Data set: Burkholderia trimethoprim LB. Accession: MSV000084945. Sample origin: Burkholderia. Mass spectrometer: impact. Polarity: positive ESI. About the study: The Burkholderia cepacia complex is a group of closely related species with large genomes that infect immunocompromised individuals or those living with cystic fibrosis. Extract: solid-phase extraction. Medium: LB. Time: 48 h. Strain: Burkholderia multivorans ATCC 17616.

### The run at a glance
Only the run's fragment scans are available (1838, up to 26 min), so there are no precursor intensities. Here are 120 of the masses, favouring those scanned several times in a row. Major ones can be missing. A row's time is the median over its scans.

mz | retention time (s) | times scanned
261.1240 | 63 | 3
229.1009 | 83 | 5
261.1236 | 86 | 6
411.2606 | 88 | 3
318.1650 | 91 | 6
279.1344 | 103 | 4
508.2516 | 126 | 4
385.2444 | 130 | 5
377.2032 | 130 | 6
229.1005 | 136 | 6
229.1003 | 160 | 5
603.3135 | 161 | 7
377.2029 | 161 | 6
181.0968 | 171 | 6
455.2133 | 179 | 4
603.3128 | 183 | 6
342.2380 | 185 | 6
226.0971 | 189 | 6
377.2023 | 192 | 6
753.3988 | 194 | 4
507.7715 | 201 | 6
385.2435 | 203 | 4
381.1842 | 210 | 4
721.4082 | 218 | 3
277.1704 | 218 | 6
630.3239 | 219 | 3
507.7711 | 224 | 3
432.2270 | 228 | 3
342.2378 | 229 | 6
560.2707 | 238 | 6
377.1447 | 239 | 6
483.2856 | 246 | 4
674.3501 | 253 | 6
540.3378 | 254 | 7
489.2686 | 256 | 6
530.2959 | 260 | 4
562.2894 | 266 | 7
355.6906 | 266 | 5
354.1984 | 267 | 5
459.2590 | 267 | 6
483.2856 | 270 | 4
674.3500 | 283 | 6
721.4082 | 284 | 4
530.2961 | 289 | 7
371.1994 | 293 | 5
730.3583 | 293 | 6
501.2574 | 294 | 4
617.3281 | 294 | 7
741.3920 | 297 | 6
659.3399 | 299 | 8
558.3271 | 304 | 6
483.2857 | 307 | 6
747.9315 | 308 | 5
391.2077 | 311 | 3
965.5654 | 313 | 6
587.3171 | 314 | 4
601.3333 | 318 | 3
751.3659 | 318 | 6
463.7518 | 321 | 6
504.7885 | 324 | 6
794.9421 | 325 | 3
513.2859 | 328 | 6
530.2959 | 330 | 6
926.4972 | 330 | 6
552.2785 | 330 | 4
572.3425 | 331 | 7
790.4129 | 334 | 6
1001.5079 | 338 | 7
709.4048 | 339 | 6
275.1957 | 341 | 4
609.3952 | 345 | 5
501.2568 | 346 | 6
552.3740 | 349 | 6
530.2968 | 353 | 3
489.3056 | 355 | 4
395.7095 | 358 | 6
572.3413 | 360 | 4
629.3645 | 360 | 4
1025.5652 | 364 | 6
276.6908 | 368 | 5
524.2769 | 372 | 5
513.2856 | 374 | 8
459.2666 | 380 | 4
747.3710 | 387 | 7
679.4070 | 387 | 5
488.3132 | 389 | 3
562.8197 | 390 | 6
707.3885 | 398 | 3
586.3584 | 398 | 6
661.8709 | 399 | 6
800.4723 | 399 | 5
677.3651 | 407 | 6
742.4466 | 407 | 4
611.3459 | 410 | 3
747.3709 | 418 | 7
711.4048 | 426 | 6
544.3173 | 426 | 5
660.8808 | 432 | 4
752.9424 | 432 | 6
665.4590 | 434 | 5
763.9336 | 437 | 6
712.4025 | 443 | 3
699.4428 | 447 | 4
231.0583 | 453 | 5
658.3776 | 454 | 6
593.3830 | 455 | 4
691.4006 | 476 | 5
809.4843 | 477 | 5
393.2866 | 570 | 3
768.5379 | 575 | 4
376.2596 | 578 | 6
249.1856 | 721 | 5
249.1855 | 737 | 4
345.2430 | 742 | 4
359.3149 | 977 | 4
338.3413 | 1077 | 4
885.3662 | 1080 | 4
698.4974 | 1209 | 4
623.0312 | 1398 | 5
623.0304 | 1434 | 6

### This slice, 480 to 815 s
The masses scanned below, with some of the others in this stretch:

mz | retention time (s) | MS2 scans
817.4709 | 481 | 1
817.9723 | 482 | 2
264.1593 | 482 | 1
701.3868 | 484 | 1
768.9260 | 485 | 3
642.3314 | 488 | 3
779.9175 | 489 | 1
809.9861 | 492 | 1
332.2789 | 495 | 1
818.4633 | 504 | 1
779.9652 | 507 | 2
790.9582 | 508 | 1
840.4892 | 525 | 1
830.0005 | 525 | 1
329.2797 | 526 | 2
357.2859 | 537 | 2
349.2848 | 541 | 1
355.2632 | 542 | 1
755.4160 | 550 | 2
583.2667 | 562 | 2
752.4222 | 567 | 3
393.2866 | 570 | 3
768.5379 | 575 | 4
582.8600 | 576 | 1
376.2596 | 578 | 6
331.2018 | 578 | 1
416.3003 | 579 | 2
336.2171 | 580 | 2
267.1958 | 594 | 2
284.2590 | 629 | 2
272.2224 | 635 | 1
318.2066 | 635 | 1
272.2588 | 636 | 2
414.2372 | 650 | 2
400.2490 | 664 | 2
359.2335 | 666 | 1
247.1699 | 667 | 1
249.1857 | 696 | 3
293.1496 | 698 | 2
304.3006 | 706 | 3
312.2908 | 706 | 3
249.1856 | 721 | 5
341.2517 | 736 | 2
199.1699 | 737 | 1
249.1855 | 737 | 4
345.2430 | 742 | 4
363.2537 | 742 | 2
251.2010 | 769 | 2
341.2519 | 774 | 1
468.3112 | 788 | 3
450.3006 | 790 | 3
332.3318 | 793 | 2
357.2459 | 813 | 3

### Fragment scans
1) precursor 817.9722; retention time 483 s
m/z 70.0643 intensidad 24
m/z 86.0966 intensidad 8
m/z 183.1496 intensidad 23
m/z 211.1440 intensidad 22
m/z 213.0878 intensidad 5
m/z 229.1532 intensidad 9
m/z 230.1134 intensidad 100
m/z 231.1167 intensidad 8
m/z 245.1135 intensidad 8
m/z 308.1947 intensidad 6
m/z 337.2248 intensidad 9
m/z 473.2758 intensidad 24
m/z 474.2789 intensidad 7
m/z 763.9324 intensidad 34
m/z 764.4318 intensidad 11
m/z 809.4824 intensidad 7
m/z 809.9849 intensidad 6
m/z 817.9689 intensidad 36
By mass alone: 86.0966 C5H12N+, 70.0643 C4H8N+. Often a marker: 70.0643 (proline immonium); isomers are possible. No formula scored well. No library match.

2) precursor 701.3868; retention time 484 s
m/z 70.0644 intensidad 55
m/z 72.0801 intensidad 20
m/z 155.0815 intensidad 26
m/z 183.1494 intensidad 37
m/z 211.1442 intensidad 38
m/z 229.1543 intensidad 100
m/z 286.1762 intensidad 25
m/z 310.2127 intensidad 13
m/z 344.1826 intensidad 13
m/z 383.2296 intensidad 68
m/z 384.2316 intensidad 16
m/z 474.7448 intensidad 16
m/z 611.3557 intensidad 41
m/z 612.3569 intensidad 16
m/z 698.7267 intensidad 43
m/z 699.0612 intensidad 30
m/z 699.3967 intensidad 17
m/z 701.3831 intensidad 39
Ion formula probably C35H53N6O9+. Confidence 0.63.
Assigned peaks: 70.0644 C4H8N+ | 72.0801 C4H10N+ | 155.0815 C7H11N2O2+ | 229.1543 C11H21N2O3+ | 286.1762 C13H24N3O4+ | 310.2127 C16H28N3O3+ | 611.3557 C32H47N6O6+ (C3H6O3 lost) | 701.3831 C35H53N6O9+ (precursor)

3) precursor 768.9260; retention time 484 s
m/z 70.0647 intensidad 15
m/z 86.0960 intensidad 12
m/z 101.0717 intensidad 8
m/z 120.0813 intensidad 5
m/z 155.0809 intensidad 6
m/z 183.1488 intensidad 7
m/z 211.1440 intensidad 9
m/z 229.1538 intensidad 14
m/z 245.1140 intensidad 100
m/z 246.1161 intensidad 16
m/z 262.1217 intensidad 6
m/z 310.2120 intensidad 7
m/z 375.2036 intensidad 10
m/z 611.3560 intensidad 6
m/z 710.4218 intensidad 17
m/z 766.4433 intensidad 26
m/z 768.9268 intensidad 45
By mass alone: 101.0717 C4H9N2O+, 86.0960 C5H12N+, 70.0647 C4H8N+. No formula scored well. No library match.

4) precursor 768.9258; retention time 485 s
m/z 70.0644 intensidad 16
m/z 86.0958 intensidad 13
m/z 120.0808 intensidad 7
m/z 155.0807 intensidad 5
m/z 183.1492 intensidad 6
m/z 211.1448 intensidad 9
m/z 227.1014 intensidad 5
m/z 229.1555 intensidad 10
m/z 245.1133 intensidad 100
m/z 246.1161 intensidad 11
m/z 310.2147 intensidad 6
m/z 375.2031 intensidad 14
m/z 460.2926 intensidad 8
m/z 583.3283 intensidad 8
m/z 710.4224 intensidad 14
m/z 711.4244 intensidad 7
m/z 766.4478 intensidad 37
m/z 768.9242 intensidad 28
By mass alone: 86.0958 C5H12N+, 70.0644 C4H8N+. Often a marker: 70.0644 (proline immonium); isomers are possible. No formula scored well. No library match.

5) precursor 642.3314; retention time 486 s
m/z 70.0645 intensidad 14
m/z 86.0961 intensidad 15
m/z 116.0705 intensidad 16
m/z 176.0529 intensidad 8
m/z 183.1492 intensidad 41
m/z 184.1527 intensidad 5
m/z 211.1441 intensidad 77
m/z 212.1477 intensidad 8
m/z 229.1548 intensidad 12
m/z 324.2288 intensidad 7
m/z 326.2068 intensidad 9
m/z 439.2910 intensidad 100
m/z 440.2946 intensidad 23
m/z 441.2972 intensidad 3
By mass alone: 116.0705 C5H10NO2+, 86.0961 C5H12N+, 70.0645 C4H8N+. No formula scored well. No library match.

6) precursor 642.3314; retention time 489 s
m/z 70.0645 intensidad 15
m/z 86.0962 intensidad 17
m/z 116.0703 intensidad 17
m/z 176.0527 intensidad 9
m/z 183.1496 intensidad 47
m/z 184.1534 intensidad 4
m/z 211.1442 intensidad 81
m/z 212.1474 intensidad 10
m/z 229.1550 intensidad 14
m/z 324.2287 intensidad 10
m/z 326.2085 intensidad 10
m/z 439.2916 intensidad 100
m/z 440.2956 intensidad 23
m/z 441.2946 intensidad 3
By mass alone: 116.0703 C5H10NO2+, 86.0962 C5H12N+, 70.0645 C4H8N+. Often a marker: 86.0962 (leucine or isoleucine immonium), 70.0645 (proline immonium); isomers are possible. No formula scored well. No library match.

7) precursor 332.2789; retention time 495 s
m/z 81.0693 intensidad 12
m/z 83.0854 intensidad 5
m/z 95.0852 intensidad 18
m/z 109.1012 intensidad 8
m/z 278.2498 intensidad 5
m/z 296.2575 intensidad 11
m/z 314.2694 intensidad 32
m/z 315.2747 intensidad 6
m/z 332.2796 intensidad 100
Ion C18H38NO4+, likely [M+H]+ of C18H37NO4; structure open. Confidence 0.73.
Assigned peaks: 81.0693 C6H9+ | 83.0854 C6H11+ | 95.0852 C7H11+ | 109.1012 C8H13+ | 278.2498 C18H32NO+ (3 H2O lost) | 296.2575 C18H34NO2+ (2 H2O lost) | 314.2694 C18H36NO3+ (H2O lost) | 332.2796 C18H38NO4+ (precursor)
Chance of each structure for C18H37NO4 [M+H]+: OCC(O)CCCCCCCCCCC1CCC(O)C(CO)N1 (24%) | OCCCC(O)CCCCCCCCC1CCC(O)C(CO)N1 (in silico) (4%) | not listed (72%)

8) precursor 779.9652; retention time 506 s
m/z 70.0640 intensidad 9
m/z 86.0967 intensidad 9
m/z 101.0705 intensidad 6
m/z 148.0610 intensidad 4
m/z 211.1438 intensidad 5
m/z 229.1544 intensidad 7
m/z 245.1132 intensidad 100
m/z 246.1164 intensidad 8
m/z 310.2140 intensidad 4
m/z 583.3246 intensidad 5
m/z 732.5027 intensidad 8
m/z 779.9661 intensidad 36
By mass alone: 101.0705 C4H9N2O+, 86.0967 C5H12N+, 70.0640 C4H8N+. No formula scored well. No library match.

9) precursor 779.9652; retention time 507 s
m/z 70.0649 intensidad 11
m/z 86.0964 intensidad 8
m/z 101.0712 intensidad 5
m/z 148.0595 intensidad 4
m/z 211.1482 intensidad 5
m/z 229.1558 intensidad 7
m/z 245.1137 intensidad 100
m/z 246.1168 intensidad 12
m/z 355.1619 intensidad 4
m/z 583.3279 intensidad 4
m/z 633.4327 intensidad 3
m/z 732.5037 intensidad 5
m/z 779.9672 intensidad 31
By mass alone: 101.0712 C4H9N2O+, 86.0964 C5H12N+, 70.0649 C4H8N+. No formula scored well. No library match.

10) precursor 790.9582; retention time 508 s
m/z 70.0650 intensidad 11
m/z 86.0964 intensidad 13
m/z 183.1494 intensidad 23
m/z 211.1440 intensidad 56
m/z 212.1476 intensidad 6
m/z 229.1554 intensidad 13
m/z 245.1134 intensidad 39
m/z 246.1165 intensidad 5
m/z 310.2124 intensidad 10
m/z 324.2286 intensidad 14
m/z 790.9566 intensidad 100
By mass alone: 86.0964 C5H12N+, 70.0650 C4H8N+. Often a marker: 86.0964 (leucine or isoleucine immonium), 70.0650 (proline immonium); isomers are possible. No formula scored well. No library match.

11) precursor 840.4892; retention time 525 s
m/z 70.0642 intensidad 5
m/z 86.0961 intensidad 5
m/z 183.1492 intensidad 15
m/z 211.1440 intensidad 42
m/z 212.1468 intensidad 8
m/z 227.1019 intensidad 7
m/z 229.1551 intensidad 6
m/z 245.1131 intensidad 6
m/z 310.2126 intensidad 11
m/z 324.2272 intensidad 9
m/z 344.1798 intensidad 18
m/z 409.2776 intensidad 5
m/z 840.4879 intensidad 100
By mass alone: 86.0961 C5H12N+, 70.0642 C4H8N+. No formula scored well. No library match.

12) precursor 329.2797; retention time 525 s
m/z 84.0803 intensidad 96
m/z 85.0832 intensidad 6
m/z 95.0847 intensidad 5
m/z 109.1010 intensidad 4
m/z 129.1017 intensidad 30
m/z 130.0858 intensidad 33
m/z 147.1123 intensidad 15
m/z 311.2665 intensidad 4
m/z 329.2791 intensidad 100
Tentatively Lauroyl Lysine, CCCCCCCCCCCC(=O)NCCCCC(N)C(=O)O or a related isomer (C18H36N2O3, [M+H]+). Confidence 0.63. Likely class: Carboxylic acids and derivatives.
Assigned peaks: 84.0803 C5H10N+ | 95.0847 C7H11+ | 109.1010 C8H13+ | 129.1017 C6H13N2O+ | 130.0858 C6H12NO2+ | 147.1123 C6H15N2O2+ | 329.2791 C18H37N2O3+ (precursor)

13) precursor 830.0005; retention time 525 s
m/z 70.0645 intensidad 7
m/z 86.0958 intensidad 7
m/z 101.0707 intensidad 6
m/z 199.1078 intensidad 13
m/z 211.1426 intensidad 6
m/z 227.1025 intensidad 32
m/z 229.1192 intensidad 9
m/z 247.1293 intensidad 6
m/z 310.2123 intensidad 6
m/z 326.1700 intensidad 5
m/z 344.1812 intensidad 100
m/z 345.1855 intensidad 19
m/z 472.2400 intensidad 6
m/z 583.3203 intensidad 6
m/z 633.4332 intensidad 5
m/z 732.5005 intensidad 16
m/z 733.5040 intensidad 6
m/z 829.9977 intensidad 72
By mass alone: 101.0707 C4H9N2O+, 86.0958 C5H12N+, 70.0645 C4H8N+. No formula scored well. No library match.

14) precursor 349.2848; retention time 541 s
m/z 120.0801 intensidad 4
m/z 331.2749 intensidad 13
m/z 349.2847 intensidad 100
Ion C21H37N2O2+, likely [M+H]+ of C21H36N2O2; structure open. Confidence 0.76.
Assigned peaks: 331.2749 C21H35N2O+ (H2O lost) | 349.2847 C21H37N2O2+ (precursor)

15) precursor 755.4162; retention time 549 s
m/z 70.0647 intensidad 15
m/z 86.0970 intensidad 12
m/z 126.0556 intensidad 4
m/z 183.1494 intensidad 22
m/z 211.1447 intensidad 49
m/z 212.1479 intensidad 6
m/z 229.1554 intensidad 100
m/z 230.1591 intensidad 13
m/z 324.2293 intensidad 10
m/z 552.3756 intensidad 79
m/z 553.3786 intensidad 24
By mass alone: 86.0970 C5H12N+, 70.0647 C4H8N+. No formula scored well. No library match.

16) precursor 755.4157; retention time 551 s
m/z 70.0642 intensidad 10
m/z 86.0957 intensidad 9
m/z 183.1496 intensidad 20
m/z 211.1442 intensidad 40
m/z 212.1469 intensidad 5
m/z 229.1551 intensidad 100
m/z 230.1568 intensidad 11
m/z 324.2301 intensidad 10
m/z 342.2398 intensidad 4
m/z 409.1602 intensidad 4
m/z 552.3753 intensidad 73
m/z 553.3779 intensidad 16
By mass alone: 86.0957 C5H12N+, 70.0642 C4H8N+. No formula scored well. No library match.

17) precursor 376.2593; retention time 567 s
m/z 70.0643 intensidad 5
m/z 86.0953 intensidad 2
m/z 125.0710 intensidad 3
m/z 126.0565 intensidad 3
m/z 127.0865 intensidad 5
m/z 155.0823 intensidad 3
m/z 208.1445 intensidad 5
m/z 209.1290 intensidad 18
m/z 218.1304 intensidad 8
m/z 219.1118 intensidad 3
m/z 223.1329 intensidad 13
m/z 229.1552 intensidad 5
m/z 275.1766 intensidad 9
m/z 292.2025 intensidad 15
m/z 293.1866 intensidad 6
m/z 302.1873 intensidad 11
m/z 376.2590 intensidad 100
Tentatively CC(C)(C)C(=O)Nc1cc(NC(=O)C(C)(C)C)cc(NC(=O)C(C)(C)C)c1 (C21H33N3O3, [M+H]+). Confidence 0.67. Likely class: Benzene and substituted derivatives.
Assigned peaks: 70.0643 C4H8N+ | 86.0953 C5H12N+ | 125.0710 C6H9N2O+ | 127.0865 C6H11N2O+ | 155.0823 C7H11N2O2+ | 208.1445 C11H18N3O+ | 209.1290 C11H17N2O2+ | 219.1118 C12H15N2O2+ | 223.1329 C13H19O3+ | 229.1552 C11H21N2O3+ | 275.1766 C16H23N2O2+ | 292.2025 C16H26N3O2+ (C5H8O lost) | 293.1866 C16H25N2O3+ (C5H9N lost) | 302.1873 C17H24N3O2+ (C4H10O lost) | 376.2590 C21H34N3O3+ (precursor)
Chance of each structure for C21H33N3O3 [M+H]+: CC(C)(C)C(=O)Nc1cc(NC(=O)C(C)(C)C)cc(NC(=O)C(C)(C)C)c1 (67%) | not listed (33%)

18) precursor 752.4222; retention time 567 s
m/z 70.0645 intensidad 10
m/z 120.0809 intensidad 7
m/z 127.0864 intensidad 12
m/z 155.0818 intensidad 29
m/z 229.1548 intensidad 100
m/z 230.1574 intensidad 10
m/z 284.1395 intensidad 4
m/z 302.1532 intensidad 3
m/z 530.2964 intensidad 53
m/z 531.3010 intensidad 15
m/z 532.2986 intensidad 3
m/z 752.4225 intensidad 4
By mass alone: 70.0645 C4H8N+. No formula scored well. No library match.

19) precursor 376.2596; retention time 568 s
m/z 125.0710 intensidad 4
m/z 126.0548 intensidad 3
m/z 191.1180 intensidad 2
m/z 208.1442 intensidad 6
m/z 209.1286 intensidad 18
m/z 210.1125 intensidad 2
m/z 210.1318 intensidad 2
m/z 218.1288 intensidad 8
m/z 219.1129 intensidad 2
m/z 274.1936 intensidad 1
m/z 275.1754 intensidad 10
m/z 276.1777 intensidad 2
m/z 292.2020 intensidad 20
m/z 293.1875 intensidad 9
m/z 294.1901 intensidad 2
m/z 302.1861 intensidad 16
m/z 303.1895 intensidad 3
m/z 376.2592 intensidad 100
Likely CC(C)(C)C(=O)Nc1cc(NC(=O)C(C)(C)C)cc(NC(=O)C(C)(C)C)c1 (C21H33N3O3, [M+H]+). Confidence 0.71. Likely class: Benzene and substituted derivatives.
Assigned peaks: 125.0710 C6H9N2O+ | 126.0548 C6H8NO2+ | 191.1180 C11H15N2O+ | 208.1442 C11H18N3O+ | 209.1286 C11H17N2O2+ | 210.1125 C11H16NO3+ | 218.1288 C12H16N3O+ | 219.1129 C12H15N2O2+ | 275.1754 C16H23N2O2+ | 292.2020 C16H26N3O2+ (C5H8O lost) | 302.1861 C17H24N3O2+ (C4H10O lost) | 376.2592 C21H34N3O3+ (precursor)
Chance of each structure for C21H33N3O3 [M+H]+: CC(C)(C)C(=O)Nc1cc(NC(=O)C(C)(C)C)cc(NC(=O)C(C)(C)C)c1 (71%) | not listed (29%)

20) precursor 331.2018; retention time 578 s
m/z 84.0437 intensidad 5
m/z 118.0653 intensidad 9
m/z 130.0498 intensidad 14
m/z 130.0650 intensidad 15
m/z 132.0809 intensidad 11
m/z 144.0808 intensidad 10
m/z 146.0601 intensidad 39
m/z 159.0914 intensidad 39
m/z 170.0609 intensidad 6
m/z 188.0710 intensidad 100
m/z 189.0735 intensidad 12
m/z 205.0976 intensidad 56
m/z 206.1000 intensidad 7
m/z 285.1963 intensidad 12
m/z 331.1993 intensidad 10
Neutral formula C19H26N2O3 ([M+H]+); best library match Trp-C8:0, SMILES CCCCCCCC(=O)NC(Cc1c[nH]c2ccccc12)C(=O)O.
Assigned peaks: 118.0653 C8H8N+ | 130.0650 C9H8N+ indolylmethyl (quinolinium) | 132.0809 C9H10N+ | 144.0808 C10H10N+ | 146.0601 C9H8NO+ | 159.0914 C10H11N2+ tryptophan immonium | 170.0609 C11H8NO+ | 188.0710 C11H10NO2+ | 205.0976 C11H13N2O2+ | 285.1963 C18H25N2O+ (CH2O2 lost) | 331.1993 C19H27N2O3+ (precursor)

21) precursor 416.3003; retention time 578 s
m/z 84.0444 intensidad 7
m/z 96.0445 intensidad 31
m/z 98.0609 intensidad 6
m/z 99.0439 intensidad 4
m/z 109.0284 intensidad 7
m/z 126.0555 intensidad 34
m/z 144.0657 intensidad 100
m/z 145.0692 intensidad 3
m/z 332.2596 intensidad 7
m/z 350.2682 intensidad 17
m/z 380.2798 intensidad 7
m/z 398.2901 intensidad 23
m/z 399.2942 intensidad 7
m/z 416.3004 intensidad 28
Ion formula probably C22H42NO6+. Confidence 0.66.
Assigned peaks: 84.0444 C4H6NO+ | 96.0445 C5H6NO+ | 98.0609 C5H8NO+ | 109.0284 C6H5O2+ | 126.0555 C6H8NO2+ | 144.0657 C6H10NO3+ | 332.2596 C21H34NO2+ | 350.2682 C21H36NO3+ | 380.2798 C22H38NO4+ (2 H2O lost) | 398.2901 C22H40NO5+ (H2O lost) | 416.3004 C22H42NO6+ (precursor)

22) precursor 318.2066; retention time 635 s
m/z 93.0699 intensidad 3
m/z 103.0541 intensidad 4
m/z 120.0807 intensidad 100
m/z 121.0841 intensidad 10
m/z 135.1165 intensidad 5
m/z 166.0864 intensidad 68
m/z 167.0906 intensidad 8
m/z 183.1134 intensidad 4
The ion is C19H28NO3+. Confidence 0.97. Likely class: Carboxylic acids and derivatives. A better scan would help confirm this.
Assigned peaks: 103.0541 C8H7+ | 135.1165 C10H15+ | 166.0864 C9H12NO2+

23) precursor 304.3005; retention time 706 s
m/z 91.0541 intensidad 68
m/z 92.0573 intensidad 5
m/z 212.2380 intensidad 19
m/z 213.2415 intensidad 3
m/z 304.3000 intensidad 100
Tentatively Benzododecinium, CCCCCCCCCCCC[N+](C)(C)Cc1ccccc1 or a related isomer (C21H38N, [M]+). Confidence 0.64. Likely class: Benzene and substituted derivatives.
Assigned peaks: 91.0541 C7H7+ | 212.2380 C14H30N+ (C7H8 lost) | 304.3000 C21H38N+ (precursor)

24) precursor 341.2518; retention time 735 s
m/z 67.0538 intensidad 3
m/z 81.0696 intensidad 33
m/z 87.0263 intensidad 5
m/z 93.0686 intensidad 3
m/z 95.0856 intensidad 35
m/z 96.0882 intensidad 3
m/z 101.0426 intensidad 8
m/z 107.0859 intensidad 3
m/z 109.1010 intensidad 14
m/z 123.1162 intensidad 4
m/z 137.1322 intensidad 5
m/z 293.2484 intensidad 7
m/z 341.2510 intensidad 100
Ion formula probably C20H37O2S+. Confidence 0.66.
Assigned peaks: 67.0538 C5H7+ | 81.0696 C6H9+ | 87.0263 C4H7S+ | 93.0686 C7H9+ | 95.0856 C7H11+ | 101.0426 C5H9S+ | 107.0859 C8H11+ | 109.1010 C8H13+ | 123.1162 C9H15+ | 137.1322 C10H17+ | 293.2484 C19H33O2+ (CH4S lost) | 341.2510 C20H37O2S+ (precursor)

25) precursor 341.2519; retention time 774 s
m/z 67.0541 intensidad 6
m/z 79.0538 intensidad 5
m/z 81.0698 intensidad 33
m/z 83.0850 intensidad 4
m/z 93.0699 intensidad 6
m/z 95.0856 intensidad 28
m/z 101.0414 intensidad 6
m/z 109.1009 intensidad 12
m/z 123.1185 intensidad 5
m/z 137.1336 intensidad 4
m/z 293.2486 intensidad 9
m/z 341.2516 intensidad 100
Ion formula probably C20H37O2S+. Confidence 0.66.
Assigned peaks: 67.0541 C5H7+ | 79.0538 C6H7+ | 81.0698 C6H9+ | 83.0850 C6H11+ | 93.0699 C7H9+ | 95.0856 C7H11+ | 101.0414 C5H9S+ | 109.1009 C8H13+ | 137.1336 C10H17+ | 293.2486 C19H33O2+ (CH4S lost) | 341.2516 C20H37O2S+ (precursor)

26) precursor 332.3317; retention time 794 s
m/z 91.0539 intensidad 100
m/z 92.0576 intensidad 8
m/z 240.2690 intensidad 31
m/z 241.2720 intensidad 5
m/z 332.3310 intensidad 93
[M]+ of C23H42N; probably Benzyl-dimethyl-tetradecylammonium, CCCCCCCCCCCCCC[N+](C)(C)Cc1ccccc1 or a near isomer. Confidence 0.77. Likely class: Benzene and substituted derivatives.
Assigned peaks: 91.0539 C7H7+ | 240.2690 C16H34N+ (C7H8 lost) | 332.3310 C23H42N+ (precursor)

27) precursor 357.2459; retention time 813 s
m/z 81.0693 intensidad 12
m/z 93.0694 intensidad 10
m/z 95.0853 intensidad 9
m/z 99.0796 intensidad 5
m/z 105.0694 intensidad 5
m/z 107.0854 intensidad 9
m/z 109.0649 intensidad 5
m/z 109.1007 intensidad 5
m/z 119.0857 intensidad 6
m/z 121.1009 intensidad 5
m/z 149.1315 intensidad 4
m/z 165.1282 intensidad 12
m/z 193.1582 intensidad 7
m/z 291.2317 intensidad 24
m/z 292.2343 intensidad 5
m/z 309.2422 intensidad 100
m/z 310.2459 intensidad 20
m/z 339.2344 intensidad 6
Neutral losses: CH4S to 309.2422. By mass alone: 119.0857 C9H11+, 107.0854 C8H11+. Formula candidates: C20H37O3S+ 0.43. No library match.

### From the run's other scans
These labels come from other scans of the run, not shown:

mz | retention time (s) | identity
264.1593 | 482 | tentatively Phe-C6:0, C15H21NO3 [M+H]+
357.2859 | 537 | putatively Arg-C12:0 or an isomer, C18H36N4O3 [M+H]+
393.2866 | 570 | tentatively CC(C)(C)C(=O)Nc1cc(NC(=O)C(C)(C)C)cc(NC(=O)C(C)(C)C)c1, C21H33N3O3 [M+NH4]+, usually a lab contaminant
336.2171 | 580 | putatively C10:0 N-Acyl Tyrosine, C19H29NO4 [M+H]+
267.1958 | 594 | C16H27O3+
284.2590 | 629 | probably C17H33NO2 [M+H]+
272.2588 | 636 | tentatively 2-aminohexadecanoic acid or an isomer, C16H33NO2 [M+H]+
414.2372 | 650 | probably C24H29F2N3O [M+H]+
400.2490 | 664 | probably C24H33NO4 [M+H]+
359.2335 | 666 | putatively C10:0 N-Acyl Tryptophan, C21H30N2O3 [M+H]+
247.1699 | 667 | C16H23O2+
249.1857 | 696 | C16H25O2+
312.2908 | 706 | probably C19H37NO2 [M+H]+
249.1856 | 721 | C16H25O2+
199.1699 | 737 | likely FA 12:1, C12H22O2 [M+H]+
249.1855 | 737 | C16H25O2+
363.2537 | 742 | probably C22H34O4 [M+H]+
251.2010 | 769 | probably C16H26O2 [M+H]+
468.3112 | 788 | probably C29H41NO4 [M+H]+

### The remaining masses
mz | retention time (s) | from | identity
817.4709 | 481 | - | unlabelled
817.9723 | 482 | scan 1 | unlabelled
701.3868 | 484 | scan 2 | tentatively C35H53N6O9+
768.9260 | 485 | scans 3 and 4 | unlabelled
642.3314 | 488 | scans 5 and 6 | unlabelled
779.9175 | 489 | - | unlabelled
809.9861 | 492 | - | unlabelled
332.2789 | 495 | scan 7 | probably C18H37NO4 [M+H]+
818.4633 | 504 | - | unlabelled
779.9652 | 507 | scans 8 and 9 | unlabelled
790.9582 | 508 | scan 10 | unlabelled
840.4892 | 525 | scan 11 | unlabelled
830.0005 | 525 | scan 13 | unlabelled
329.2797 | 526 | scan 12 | tentatively Lauroyl Lysine or an isomer, C18H36N2O3 [M+H]+
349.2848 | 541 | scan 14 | probably C21H36N2O2 [M+H]+
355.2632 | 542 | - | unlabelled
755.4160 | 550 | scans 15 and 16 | unlabelled
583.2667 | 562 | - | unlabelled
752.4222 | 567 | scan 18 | unlabelled
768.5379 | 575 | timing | probably [2M+NH4]+ of the molecule that gives 376.2596 (C21H33N3O3), usually a lab contaminant
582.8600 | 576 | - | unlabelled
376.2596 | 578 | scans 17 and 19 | likely CC(C)(C)C(=O)Nc1cc(NC(=O)C(C)(C)C)cc(NC(=O)C(C)(C)C)c1, C21H33N3O3 [M+H]+, usually a lab contaminant
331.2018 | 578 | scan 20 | putatively Trp-C8:0, C19H26N2O3 [M+H]+
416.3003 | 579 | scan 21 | tentatively C22H42NO6+
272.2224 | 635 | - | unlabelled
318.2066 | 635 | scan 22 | probably C19H28NO3+
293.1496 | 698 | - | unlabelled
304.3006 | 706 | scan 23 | tentatively Benzododecinium or an isomer, C21H38N [M]+, usually a lab contaminant
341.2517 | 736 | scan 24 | tentatively C20H37O2S+
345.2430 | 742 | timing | probably [M+H-H2O]+ of the molecule that gives 363.2537 (C22H34O4)
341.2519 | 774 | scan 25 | tentatively C20H37O2S+
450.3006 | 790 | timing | probably [M+H-H2O]+ of the molecule that gives 468.3112 (C29H41NO4)
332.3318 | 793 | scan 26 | likely Benzyl-dimethyl-tetradecylammonium or an isomer, C23H42N [M]+, usually a lab contaminant
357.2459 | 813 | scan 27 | unlabelled

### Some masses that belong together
- At 578 s, 2 masses probably come from one molecule, likely CC(C)(C)C(=O)Nc1cc(NC(=O)C(C)(C)C)cc(NC(=O)C(C)(C)C)c1 (C21H33N3O3), usually a lab contaminant: 376.2596 [M+H]+ and 768.5379 [2M+NH4]+.
- At 742 s, 2 masses probably come from one molecule, C22H34O4: 363.2537 [M+H]+ and 345.2430 [M+H-H2O]+.
- At 788 s, 2 masses probably come from one molecule, C29H41NO4: 468.3112 [M+H]+ and 450.3006 [M+H-H2O]+.